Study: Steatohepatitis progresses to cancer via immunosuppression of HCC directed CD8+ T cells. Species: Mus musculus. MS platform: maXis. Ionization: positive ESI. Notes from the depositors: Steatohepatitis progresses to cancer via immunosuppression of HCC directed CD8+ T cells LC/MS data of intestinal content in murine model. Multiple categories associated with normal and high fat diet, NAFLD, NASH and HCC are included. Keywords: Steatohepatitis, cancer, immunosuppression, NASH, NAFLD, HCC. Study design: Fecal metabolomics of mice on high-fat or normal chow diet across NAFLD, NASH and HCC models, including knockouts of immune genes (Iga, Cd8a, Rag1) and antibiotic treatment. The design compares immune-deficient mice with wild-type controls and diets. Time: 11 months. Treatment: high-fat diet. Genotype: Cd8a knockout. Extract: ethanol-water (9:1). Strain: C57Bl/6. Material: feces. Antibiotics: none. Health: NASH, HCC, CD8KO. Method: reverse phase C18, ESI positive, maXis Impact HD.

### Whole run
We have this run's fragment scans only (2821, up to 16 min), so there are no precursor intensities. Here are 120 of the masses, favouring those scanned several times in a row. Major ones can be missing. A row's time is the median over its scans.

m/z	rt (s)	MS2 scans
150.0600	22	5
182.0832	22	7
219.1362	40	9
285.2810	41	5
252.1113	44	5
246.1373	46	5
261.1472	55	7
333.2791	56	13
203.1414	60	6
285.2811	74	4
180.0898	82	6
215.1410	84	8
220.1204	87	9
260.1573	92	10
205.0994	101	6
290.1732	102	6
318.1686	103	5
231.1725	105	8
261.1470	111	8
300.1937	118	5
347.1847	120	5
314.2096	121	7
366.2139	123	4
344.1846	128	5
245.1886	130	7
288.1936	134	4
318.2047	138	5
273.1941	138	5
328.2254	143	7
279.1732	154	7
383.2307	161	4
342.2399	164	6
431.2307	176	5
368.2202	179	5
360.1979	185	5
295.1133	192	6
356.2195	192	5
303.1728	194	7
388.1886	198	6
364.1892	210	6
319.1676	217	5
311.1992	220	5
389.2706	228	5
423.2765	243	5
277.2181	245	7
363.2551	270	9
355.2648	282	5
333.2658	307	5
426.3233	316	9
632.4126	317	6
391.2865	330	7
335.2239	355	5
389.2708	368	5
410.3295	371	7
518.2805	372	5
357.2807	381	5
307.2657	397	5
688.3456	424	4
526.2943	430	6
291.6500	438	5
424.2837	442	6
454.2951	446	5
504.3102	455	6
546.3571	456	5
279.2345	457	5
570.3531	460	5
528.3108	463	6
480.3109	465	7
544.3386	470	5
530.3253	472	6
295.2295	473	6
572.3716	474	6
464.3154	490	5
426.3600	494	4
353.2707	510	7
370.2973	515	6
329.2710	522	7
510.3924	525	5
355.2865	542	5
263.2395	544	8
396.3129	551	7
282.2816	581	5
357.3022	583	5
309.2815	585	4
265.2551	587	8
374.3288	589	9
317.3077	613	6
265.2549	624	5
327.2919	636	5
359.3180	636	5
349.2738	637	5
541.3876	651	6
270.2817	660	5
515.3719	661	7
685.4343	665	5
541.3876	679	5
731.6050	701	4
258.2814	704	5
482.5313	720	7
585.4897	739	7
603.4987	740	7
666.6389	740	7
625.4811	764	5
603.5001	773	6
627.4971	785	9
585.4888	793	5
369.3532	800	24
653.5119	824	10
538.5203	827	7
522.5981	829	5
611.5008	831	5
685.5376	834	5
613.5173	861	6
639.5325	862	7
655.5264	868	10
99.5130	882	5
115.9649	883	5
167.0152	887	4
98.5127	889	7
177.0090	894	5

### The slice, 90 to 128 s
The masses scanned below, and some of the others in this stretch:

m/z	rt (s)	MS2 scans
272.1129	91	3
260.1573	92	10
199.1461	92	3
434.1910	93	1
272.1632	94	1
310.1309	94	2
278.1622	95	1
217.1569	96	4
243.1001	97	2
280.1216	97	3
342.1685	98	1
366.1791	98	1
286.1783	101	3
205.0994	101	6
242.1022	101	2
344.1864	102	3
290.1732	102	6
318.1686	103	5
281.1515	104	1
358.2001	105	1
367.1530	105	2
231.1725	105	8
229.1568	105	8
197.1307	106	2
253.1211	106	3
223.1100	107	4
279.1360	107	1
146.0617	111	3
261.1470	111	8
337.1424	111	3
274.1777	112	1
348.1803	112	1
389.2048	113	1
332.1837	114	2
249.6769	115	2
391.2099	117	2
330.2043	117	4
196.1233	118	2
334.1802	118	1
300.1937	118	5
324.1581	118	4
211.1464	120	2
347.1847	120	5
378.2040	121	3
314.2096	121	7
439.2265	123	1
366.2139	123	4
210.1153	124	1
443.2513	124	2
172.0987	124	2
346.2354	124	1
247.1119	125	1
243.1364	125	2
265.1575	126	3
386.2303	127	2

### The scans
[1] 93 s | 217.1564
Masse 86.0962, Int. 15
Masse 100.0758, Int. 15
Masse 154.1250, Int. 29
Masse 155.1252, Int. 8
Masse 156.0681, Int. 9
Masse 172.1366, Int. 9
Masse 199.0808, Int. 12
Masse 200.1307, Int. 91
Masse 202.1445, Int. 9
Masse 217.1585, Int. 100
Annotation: Likely formula C10H20N2O3 ([M+H]+, ion C10H21N2O3+). Confidence 0.83. Likely class: Carboxylic acids and derivatives.
Peak assignments: 200.1307 C10H18NO3+ (loss of NH3); 154.1250 C9H16NO+ (loss of CH5NO2); 100.0758 C5H10NO+; 86.0962 C5H12N+

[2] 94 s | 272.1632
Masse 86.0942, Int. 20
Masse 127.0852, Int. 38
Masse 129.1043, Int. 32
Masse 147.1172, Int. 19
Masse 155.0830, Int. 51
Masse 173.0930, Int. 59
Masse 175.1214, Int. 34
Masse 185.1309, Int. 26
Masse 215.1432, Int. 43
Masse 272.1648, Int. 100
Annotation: Best ion formula, uncertain: C12H22N3O4+. This scan alone may not settle the call.

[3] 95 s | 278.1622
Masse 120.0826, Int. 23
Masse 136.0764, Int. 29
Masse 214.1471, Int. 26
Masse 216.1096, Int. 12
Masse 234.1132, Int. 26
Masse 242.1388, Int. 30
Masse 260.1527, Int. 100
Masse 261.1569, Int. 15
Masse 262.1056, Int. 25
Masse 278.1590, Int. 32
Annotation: Best ion formula, uncertain: C12H24NO6+. This scan alone may not settle the call. Confidence 0.75.
Ranked candidates for C12H23NO6 [M+H]+: O=C(O)CCCCCN1CC(O)C(O)C(O)C1CO, p=0.07; CC(C)(CNC(=O)C(O)C(C)(C)CO)C(O)C(=O)O, p=0.05; none of these, p=0.88
Peak assignments: 278.1590 C12H24NO6+ precursor; 260.1527 C12H22NO5+ (loss of H2O); 242.1388 C12H20NO4+ (loss of 2 H2O); 214.1471 C11H20NO3+ (loss of CH2O2 + H2O); 136.0764 C8H10NO+; 120.0826 C8H10N+

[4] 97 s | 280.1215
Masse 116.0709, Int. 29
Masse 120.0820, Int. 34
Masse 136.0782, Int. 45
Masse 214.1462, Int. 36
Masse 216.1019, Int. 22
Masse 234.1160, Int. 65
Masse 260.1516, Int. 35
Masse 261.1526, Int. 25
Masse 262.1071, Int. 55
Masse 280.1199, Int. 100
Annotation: The ion is C14H18NO5+. This scan alone may not settle the call. Confidence 0.91.
Peak assignments: 280.1199 C14H18NO5+ precursor; 262.1071 C14H16NO4+ (loss of H2O); 234.1160 C13H16NO3+ (loss of CH2O2); 216.1019 C13H14NO2+ (loss of CH2O2 + H2O); 136.0782 C8H10NO+; 120.0820 C8H10N+; 116.0709 C5H10NO2+

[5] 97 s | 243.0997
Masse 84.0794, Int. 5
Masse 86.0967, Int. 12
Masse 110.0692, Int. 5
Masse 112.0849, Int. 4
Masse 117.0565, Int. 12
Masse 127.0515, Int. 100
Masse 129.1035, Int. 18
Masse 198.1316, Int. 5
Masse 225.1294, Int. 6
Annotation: [M+H]+ of C10H14N2O5; a weak lead is Thymidine, Cc1cn(C2CC(O)C(CO)O2)c(=O)[nH]c1=O or something close to it. Confidence 0.52. Likely class: Pyrimidine nucleosides.
Ranked candidates for C10H14N2O5 [M+H]+: Thymidine, Cc1cn(C2CC(O)C(CO)O2)c(=O)[nH]c1=O, p=0.34; Cc1cn(C2OCC(O)C2CO)c(=O)nc1O, p=0.04; none of these, p=0.62
Peak assignments: 129.1035 C6H13N2O+; 127.0515 C5H7N2O2+; 117.0565 C5H9O3+; 86.0967 C5H12N+; 84.0794 C5H10N+

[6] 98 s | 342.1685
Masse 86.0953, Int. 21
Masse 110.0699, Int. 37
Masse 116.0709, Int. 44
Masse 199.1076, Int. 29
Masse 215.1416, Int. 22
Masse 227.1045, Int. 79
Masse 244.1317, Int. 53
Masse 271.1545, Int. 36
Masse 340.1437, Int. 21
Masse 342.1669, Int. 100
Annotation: Best ion formula, uncertain: C15H24N3O6+. This scan alone may not settle the call. Confidence 0.66.
Peak assignments: 342.1669 C15H24N3O6+ precursor; 271.1545 C14H23O5+ (loss of CHN3O); 244.1317 C10H18N3O4+ (loss of C5H6O2); 227.1045 C10H15N2O4+; 215.1416 C10H19N2O3+; 199.1076 C9H15N2O3+; 116.0709 C5H10NO2+; 86.0953 C5H12N+

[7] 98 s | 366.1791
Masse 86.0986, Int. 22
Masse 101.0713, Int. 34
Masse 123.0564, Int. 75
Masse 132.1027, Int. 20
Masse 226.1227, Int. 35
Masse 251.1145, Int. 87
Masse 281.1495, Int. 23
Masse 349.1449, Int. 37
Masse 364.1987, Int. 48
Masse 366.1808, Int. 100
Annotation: Fragments with one fitting formula: 101.0713 C4H9N2O+, 86.0986 C5H12N+. Possible markers: 86.0986 (leucine or isoleucine immonium). No confident formula. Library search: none.

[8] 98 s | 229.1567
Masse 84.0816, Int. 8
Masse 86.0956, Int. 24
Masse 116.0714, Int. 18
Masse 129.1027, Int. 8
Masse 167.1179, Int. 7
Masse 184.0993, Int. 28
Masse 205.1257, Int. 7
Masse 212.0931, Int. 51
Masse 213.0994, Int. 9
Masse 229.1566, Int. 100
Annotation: The ion is C11H21N2O3+. This scan alone may not settle the call.

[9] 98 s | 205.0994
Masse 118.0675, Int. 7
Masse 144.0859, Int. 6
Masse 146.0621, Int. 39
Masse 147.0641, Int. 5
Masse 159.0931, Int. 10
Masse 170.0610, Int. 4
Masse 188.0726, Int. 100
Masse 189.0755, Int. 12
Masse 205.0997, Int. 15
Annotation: The ion is C11H13N2O2+. Confidence 1.00. Likely class: Indoles and derivatives.
Peak assignments: 205.0997 C11H13N2O2+ precursor; 188.0726 C11H10NO2+ (loss of NH3); 170.0610 C11H8NO+ (loss of H2O + NH3); 159.0931 C10H11N2+ (loss of CH2O2); 146.0621 C9H8NO+ (loss of C2H5NO); 118.0675 C8H8N+ (loss of C3H5NO2)

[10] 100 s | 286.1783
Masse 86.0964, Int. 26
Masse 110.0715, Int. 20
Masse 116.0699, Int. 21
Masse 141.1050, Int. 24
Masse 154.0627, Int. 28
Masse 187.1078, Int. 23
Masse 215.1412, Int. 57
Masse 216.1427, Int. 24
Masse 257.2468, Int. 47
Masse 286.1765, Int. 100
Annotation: [M+H]+ of C13H23N3O4; a weak lead is Ala-Pro-Val, CC(N)C(=O)N1CCCC1C(=O)NC(C(=O)O)C(C)C or something close to it. Confidence 0.58. Likely class: Carboxylic acids and derivatives. This scan alone may not settle the call.
Peak assignments: 286.1765 C13H24N3O4+ precursor; 215.1412 C10H19N2O3+ (loss of C3H5NO); 187.1078 C8H15N2O3+ (loss of C5H9NO); 154.0627 C6H8N3O2+; 116.0699 C5H10NO2+; 110.0715 C5H8N3+; 86.0964 C5H12N+

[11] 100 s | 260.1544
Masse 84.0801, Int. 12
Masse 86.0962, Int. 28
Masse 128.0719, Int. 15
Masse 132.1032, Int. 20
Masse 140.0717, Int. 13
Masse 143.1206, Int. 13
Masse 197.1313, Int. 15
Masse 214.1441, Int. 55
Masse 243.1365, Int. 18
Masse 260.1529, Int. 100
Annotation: Fragments with one fitting formula: 86.0962 C5H12N+, 84.0801 C5H10N+. Possible markers: 86.0962 (leucine or isoleucine immonium), 84.0801 (lysine or pipecolate immonium). No confident formula. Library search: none.

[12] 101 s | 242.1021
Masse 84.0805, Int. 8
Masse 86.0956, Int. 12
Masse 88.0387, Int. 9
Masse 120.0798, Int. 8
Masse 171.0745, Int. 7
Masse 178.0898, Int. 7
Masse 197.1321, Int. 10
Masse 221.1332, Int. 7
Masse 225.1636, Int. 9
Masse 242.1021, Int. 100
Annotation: The ion is C9H17NNaO5+. Another ion of the same compound would help confirm this.

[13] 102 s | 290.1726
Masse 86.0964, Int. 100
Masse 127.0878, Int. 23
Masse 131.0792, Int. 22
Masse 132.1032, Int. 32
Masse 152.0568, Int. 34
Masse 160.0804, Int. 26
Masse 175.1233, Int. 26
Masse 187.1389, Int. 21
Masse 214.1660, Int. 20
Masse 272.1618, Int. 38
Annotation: Best ion formula, uncertain: C12H24N3O5+. Confidence 0.55.
Ranked candidates for C12H23N3O5 [M+H]+: Leu-Gly-Thr, CC(C)CC(N)C(=O)NCC(=O)NC(C(=O)O)C(C)O, p=0.14; Ile-Gly-Thr, CCC(C)C(N)C(=O)NCC(=O)NC(C(=O)O)C(C)O, p=0.06; Thr-Gly-Ile, CCC(C)C(NC(=O)CNC(=O)C(N)C(C)O)C(=O)O, p=0.04; none of these, p=0.76
Peak assignments: 272.1618 C12H22N3O4+ (loss of H2O); 175.1233 C11H15N2+; 152.0568 C4H10NO5+; 132.1032 C6H14NO2+; 127.0878 C6H11N2O+; 86.0964 C5H12N+

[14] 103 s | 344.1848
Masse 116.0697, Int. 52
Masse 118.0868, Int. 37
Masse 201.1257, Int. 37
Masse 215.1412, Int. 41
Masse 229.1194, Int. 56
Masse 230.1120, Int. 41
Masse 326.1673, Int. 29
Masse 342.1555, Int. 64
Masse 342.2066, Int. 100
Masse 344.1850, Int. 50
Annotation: Likely formula C15H25N3O6 ([M+H]+, ion C15H26N3O6+). This scan alone may not settle the call. Confidence 0.91.
Ranked candidates for C15H25N3O6 [M+H]+: Glu-Val-Pro, CC(C)C(NC(=O)C(N)CCC(=O)O)C(=O)N1CCCC1C(=O)O, p=0.18; none of these, p=0.82
Peak assignments: 344.1850 C15H26N3O6+ precursor; 230.1120 C9H16N3O4+; 229.1194 C10H17N2O4+; 215.1412 C10H19N2O3+; 201.1257 C9H17N2O3+; 118.0868 C5H12NO2+; 116.0697 C5H10NO2+

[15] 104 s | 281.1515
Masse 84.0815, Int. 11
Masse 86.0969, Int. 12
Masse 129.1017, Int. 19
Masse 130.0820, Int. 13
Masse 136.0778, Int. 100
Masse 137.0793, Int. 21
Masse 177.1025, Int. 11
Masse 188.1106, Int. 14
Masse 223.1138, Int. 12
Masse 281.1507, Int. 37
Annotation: Likely formula C14H20N2O4 ([M+H]+, ion C14H21N2O4+). Confidence 0.84. Likely class: Carboxylic acids and derivatives.
Ranked candidates for C14H20N2O4 [M+H]+: Tyrosyl-Valine, CC(C)C(NC(=O)C(N)Cc1ccc(O)cc1)C(=O)O, p=0.14; CCCC(NC(=O)C(N)Cc1ccc(O)cc1)C(=O)O (in silico), p=0.04; none of these, p=0.82
Peak assignments: 281.1507 C14H21N2O4+ precursor; 177.1025 C10H13N2O+; 136.0778 C8H10NO+; 129.1017 C6H13N2O+; 86.0969 C5H12N+; 84.0815 C5H10N+

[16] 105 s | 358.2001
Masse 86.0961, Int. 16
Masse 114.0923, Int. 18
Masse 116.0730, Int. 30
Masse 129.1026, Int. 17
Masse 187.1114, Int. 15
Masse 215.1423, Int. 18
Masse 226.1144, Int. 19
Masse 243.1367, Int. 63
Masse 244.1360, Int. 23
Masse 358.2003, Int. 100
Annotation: Likely formula C16H27N3O6 ([M+H]+, ion C16H28N3O6+). Confidence 0.89. Likely class: Carboxylic acids and derivatives. This scan alone may not settle the call.
Ranked candidates for C16H27N3O6 [M+H]+: NCCCCCC(=O)NC(CCC(=O)O)C(=O)N1CCCC1C(=O)O (in silico), p=0.13; none of these, p=0.87
Peak assignments: 358.2003 C16H28N3O6+ precursor; 244.1360 C15H18NO2+; 243.1367 C11H19N2O4+; 129.1026 C6H13N2O+; 116.0730 C5H10NO2+; 114.0923 C6H12NO+; 86.0961 C5H12N+

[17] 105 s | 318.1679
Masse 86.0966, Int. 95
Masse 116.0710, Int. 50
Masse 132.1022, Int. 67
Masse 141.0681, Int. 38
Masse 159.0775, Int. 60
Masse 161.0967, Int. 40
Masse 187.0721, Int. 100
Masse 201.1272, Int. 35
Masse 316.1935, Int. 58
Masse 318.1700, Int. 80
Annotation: Likely formula C13H23N3O6 ([M+H]+, ion C13H24N3O6+). This scan alone may not settle the call. Confidence 0.90.
Peak assignments: 318.1700 C13H24N3O6+ precursor; 187.0721 C7H11N2O4+; 161.0967 C11H13O+; 159.0775 C6H11N2O3+; 141.0681 C6H9N2O2+; 132.1022 C6H14NO2+; 116.0710 C5H10NO2+; 86.0966 C5H12N+

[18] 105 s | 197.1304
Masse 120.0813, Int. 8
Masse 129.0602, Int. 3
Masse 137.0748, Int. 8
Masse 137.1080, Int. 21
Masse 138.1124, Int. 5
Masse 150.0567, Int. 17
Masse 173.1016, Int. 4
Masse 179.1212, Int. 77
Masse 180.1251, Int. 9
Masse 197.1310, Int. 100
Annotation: The ion is C10H17N2O2+. This scan alone may not settle the call.

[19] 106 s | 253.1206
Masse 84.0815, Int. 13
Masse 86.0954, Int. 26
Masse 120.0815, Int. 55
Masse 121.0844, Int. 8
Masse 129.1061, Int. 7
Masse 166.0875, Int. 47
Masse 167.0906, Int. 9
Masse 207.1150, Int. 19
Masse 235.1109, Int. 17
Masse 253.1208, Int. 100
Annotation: [M+H]+ of C12H16N2O4; probably Ser-phe, NC(CO)C(=O)NC(Cc1ccccc1)C(=O)O or a near isomer. Confidence 0.71. Likely class: Carboxylic acids and derivatives.
Peak assignments: 253.1208 C12H17N2O4+ precursor; 235.1109 C12H15N2O3+ (loss of H2O); 207.1150 C11H15N2O2+ (loss of CH2O2); 166.0875 C9H12NO2+ (loss of C3H5NO2); 120.0815 C8H10N+; 86.0954 C5H12N+; 84.0815 C5H10N+

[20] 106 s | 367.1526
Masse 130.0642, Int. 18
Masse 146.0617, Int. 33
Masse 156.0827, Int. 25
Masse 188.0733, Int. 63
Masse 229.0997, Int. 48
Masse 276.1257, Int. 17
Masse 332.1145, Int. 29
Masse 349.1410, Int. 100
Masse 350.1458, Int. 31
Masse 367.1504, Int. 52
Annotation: [M+H]+ of C17H22N2O7; probably 1-beta-D-Glucopyranosyl-L-tryptophan, NC(Cc1cn(C2OC(CO)C(O)C(O)C2O)c2ccccc12)C(=O)O or a near isomer. Confidence 0.71.
Ranked candidates for C17H22N2O7 [M+H]+: 1-beta-D-Glucopyranosyl-L-tryptophan, NC(Cc1cn(C2OC(CO)C(O)C(O)C2O)c2ccccc12)C(=O)O, p=0.18; Tryptophan 2-C-mannoside, NC(Cc1c(C2OC(CO)C(O)C(O)C2O)[nH]c2ccccc12)C(=O)O, p=0.11; none of these, p=0.71
Peak assignments: 367.1504 C17H23N2O7+ precursor; 349.1410 C17H21N2O6+ (loss of H2O); 332.1145 C17H18NO6+ (loss of H2O + NH3); 276.1257 C15H18NO4+ (loss of C2H5NO3); 229.0997 C13H13N2O2+; 188.0733 C11H10NO2+; 156.0827 C11H10N+; 146.0617 C9H8NO+; 130.0642 C9H8N+

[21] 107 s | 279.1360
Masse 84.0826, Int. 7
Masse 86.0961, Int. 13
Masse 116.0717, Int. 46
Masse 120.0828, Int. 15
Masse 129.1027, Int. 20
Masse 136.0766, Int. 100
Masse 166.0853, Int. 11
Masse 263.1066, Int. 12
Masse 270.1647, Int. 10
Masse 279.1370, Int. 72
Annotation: Likely formula C14H18N2O4 ([M+H]+, ion C14H19N2O4+). Confidence 0.83. Likely class: Carboxylic acids and derivatives.
Ranked candidates for C14H18N2O4 [M+H]+: tyrosyl-proline, NC(Cc1ccc(O)cc1)C(=O)N1CCCC1C(=O)O, p=0.14; none of these, p=0.86
Peak assignments: 279.1370 C14H19N2O4+ precursor; 263.1066 C13H15N2O4+ (loss of CH4); 166.0853 C9H12NO2+; 136.0766 C8H10NO+; 129.1027 C6H13N2O+; 120.0828 C8H10N+; 116.0717 C5H10NO2+; 86.0961 C5H12N+; 84.0826 C5H10N+

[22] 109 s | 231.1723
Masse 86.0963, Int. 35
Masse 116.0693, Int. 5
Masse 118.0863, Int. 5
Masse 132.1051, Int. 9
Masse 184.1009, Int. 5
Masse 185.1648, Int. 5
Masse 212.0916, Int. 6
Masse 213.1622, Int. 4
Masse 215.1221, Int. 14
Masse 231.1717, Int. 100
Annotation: Likely formula C11H22N2O3 ([M+H]+, ion C11H23N2O3+). Confidence 0.81. Likely class: Carboxylic acids and derivatives.
Peak assignments: 231.1717 C11H23N2O3+ precursor; 213.1622 C11H21N2O2+ (loss of H2O); 185.1648 C10H21N2O+ (loss of CH2O2); 118.0863 C5H12NO2+; 116.0693 C5H10NO2+; 86.0963 C5H12N+

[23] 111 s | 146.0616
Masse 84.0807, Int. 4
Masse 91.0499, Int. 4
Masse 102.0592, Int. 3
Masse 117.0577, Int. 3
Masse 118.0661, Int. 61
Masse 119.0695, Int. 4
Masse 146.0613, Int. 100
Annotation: The ion is C9H8NO+. This scan alone may not settle the call. Confidence 0.98.
Peak assignments: 146.0613 C9H8NO+ precursor; 118.0661 C8H8N+ (loss of CO)

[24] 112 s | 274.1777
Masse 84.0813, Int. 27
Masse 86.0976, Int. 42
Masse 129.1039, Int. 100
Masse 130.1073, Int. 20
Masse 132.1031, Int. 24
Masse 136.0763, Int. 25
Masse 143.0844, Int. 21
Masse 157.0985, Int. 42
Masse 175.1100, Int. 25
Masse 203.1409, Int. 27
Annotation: Likely formula C12H23N3O4 ([M+H]+, ion C12H24N3O4+). This scan alone may not settle the call. Confidence 0.88.
Ranked candidates for C12H23N3O4 [M+H]+: Ala-Ala-Leu, CC(C)CC(NC(=O)C(C)NC(=O)C(C)N)C(=O)O, p=0.31; Ala-Ala-Ile, CCC(C)C(NC(=O)C(C)NC(=O)C(C)N)C(=O)O, p=0.06; none of these, p=0.63
Peak assignments: 203.1409 C9H19N2O3+ (loss of C3H5NO); 175.1100 C7H15N2O3+ (loss of C5H9NO); 157.0985 C7H13N2O2+; 143.0844 C11H11+; 136.0763 C8H10NO+; 132.1031 C6H14NO2+; 129.1039 C6H13N2O+; 86.0976 C5H12N+; 84.0813 C5H10N+

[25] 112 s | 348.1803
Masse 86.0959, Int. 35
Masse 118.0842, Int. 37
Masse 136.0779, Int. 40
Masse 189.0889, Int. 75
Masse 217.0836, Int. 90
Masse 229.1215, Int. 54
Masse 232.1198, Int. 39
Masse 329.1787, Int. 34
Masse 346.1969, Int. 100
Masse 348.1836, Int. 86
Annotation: Likely formula C14H25N3O7 ([M+H]+, ion C14H26N3O7+). Confidence 0.87.
Peak assignments: 232.1198 C10H18NO5+; 229.1215 C10H17N2O4+; 217.0836 C8H13N2O5+; 189.0889 C7H13N2O4+; 136.0779 C8H10NO+; 86.0959 C5H12N+

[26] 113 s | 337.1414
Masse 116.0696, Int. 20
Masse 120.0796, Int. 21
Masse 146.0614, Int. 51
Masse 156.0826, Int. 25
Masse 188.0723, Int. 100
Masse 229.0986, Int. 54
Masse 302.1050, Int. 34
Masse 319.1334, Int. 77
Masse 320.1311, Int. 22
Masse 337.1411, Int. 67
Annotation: The ion is C14H22N2NaO6+. Another ion of the same compound would help confirm this. Confidence 0.92.
Peak assignments: 337.1411 C14H22N2NaO6+ precursor; 188.0723 C11H10NO2+; 156.0826 C11H10N+; 146.0614 C9H8NO+; 116.0696 C5H10NO2+

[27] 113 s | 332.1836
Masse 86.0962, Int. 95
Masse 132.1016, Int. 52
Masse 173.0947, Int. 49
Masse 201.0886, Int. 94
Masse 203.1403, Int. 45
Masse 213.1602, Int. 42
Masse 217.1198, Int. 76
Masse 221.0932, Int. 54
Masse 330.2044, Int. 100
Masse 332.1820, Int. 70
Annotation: Likely formula C14H25N3O6 ([M+H]+, ion C14H26N3O6+). Confidence 0.94.
Ranked candidates for C14H25N3O6 [M+H]+: Glu-Ala-Leu, CC(C)CC(NC(=O)C(C)NC(=O)C(N)CCC(=O)O)C(=O)O, p=0.07; Glu-Ala-Ile, CCC(C)C(NC(=O)C(C)NC(=O)C(N)CCC(=O)O)C(=O)O, p=0.04; none of these, p=0.89
Peak assignments: 332.1820 C14H26N3O6+ precursor; 221.0932 C11H13N2O3+; 217.1198 C9H17N2O4+; 213.1602 C11H21N2O2+; 203.1403 C9H19N2O3+; 201.0886 C8H13N2O4+; 173.0947 C7H13N2O3+; 132.1016 C6H14NO2+; 86.0962 C5H12N+

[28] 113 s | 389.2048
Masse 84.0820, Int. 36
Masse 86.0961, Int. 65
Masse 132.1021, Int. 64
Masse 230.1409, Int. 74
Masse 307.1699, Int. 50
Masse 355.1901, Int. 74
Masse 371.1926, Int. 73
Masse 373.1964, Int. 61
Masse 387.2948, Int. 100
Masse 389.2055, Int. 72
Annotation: Best ion formula, uncertain: C16H29N4O7+. Confidence 0.51.
Peak assignments: 389.2055 C16H29N4O7+ precursor; 371.1926 C16H27N4O6+ (loss of H2O); 230.1409 C11H20NO4+; 132.1021 C6H14NO2+; 86.0961 C5H12N+; 84.0820 C5H10N+

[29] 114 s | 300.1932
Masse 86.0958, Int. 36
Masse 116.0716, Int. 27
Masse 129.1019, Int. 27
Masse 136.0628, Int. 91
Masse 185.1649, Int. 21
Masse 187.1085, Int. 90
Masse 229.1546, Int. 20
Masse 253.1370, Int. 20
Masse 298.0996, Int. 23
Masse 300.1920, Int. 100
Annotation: Likely formula C14H25N3O4 ([M+H]+, ion C14H26N3O4+). This scan alone may not settle the call. Confidence 0.77.
Ranked candidates for C14H25N3O4 [M+H]+: Ala-Pro-Ile, CCC(C)C(NC(=O)C1CCCN1C(=O)C(C)N)C(=O)O, p=0.22; Ala-Pro-Leu, CC(C)CC(NC(=O)C1CCCN1C(=O)C(C)N)C(=O)O, p=0.10; none of these, p=0.68
Peak assignments: 300.1920 C14H26N3O4+ precursor; 229.1546 C11H21N2O3+ (loss of C3H5NO); 187.1085 C8H15N2O3+; 185.1649 C10H21N2O+; 136.0628 C4H10NO4+; 129.1019 C6H13N2O+; 116.0716 C5H10NO2+; 86.0958 C5H12N+

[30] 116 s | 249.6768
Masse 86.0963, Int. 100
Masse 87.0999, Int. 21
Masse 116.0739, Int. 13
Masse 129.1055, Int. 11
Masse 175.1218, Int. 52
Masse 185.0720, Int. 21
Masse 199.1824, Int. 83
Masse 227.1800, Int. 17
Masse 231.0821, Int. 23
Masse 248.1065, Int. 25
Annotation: No confident formula. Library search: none.

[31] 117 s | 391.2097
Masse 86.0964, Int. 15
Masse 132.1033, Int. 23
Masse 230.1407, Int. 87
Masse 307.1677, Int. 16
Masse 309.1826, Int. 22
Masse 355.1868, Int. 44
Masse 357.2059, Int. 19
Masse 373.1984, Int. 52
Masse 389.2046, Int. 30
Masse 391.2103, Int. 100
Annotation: Likely formula C17H30N2O8 ([M+H]+, ion C17H31N2O8+). Confidence 0.84. Likely class: Carboxylic acids and derivatives. This scan alone may not settle the call.
Ranked candidates for C17H30N2O8 [M+H]+: CC(C)CC(NCC(=O)C(O)C(O)C(O)CO)C(=O)N1CCCC1C(=O)O (in silico), p=0.14; none of these, p=0.86
Peak assignments: 391.2103 C17H31N2O8+ precursor; 373.1984 C17H29N2O7+ (loss of H2O); 355.1868 C17H27N2O6+ (loss of 2 H2O); 309.1826 C16H25N2O4+; 307.1677 C16H23N2O4+; 230.1407 C11H20NO4+; 132.1033 C6H14NO2+; 86.0964 C5H12N+

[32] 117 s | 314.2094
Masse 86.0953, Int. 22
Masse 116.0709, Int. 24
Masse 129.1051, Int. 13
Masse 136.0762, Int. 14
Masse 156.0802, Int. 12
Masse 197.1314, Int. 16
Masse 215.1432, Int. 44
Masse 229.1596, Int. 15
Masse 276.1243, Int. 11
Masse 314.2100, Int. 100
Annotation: The ion is C15H28N3O4+. This scan alone may not settle the call. Confidence 0.93.
Peak assignments: 314.2100 C15H28N3O4+ precursor; 197.1314 C10H17N2O2+; 156.0802 C11H10N+; 136.0762 C8H10NO+; 116.0709 C5H10NO2+; 86.0953 C5H12N+

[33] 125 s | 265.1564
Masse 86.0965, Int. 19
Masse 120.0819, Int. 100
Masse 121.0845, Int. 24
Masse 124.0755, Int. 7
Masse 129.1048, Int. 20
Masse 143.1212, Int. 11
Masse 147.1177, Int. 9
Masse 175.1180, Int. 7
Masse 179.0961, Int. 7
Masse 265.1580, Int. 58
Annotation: Likely formula C14H20N2O3 ([M+H]+, ion C14H21N2O3+). Confidence 0.91. Likely class: Carboxylic acids and derivatives.
Ranked candidates for C14H20N2O3 [M+H]+: Phenylalanylvaline, CC(C)C(NC(=O)C(N)Cc1ccccc1)C(=O)O, p=0.22; none of these, p=0.78
Peak assignments: 265.1580 C14H21N2O3+ precursor; 147.1177 C11H15+; 129.1048 C6H13N2O+; 124.0755 C7H10NO+; 120.0819 C8H10N+; 86.0965 C5H12N+

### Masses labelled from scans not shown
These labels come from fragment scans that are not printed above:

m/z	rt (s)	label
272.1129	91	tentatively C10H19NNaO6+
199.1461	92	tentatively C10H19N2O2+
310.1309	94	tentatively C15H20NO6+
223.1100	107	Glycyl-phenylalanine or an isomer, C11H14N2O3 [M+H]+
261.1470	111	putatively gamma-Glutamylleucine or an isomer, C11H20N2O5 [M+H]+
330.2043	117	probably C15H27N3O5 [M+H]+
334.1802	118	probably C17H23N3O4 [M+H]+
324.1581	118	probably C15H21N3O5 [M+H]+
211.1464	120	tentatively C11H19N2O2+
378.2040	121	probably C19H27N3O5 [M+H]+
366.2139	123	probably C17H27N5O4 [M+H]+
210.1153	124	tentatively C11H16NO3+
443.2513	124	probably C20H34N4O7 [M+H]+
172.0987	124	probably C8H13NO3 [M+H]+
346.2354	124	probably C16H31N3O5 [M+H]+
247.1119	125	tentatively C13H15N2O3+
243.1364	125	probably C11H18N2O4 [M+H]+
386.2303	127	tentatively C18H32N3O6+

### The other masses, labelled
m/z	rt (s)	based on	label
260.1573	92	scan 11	unlabelled
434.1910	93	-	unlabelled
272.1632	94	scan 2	tentatively C12H22N3O4+
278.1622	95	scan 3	tentatively C12H24NO6+
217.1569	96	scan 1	probably C10H20N2O3 [M+H]+
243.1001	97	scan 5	tentatively Thymidine or an isomer, C10H14N2O5 [M+H]+
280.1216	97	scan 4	probably C14H18NO5+
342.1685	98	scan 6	tentatively C15H24N3O6+
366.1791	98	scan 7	unlabelled
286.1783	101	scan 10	tentatively Ala-Pro-Val or an isomer, C13H23N3O4 [M+H]+
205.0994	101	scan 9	C11H13N2O2+
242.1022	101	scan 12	probably C9H17NNaO5+
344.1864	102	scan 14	probably C15H25N3O6 [M+H]+
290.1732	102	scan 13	tentatively C12H24N3O5+
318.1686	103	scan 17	probably C13H23N3O6 [M+H]+
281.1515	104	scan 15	probably C14H20N2O4 [M+H]+
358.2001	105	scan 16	probably C16H27N3O6 [M+H]+
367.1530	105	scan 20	likely 1-beta-D-Glucopyranosyl-L-tryptophan or an isomer, C17H22N2O7 [M+H]+
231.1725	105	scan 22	probably C11H22N2O3 [M+H]+
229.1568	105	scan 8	probably C11H21N2O3+
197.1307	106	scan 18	probably C10H17N2O2+
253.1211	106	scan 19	likely Ser-phe or an isomer, C12H16N2O4 [M+H]+
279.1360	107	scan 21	probably C14H18N2O4 [M+H]+
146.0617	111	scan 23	probably C9H8NO+
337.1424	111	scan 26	probably C14H22N2NaO6+
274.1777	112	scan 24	probably C12H23N3O4 [M+H]+
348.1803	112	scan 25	probably C14H25N3O7 [M+H]+
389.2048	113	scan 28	tentatively C16H29N4O7+
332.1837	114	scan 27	probably C14H25N3O6 [M+H]+
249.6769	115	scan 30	unlabelled
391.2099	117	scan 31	probably C17H30N2O8 [M+H]+
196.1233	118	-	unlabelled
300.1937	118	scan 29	probably C14H25N3O4 [M+H]+
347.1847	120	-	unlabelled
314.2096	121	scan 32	probably C15H28N3O4+
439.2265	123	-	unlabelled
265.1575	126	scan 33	probably C14H20N2O3 [M+H]+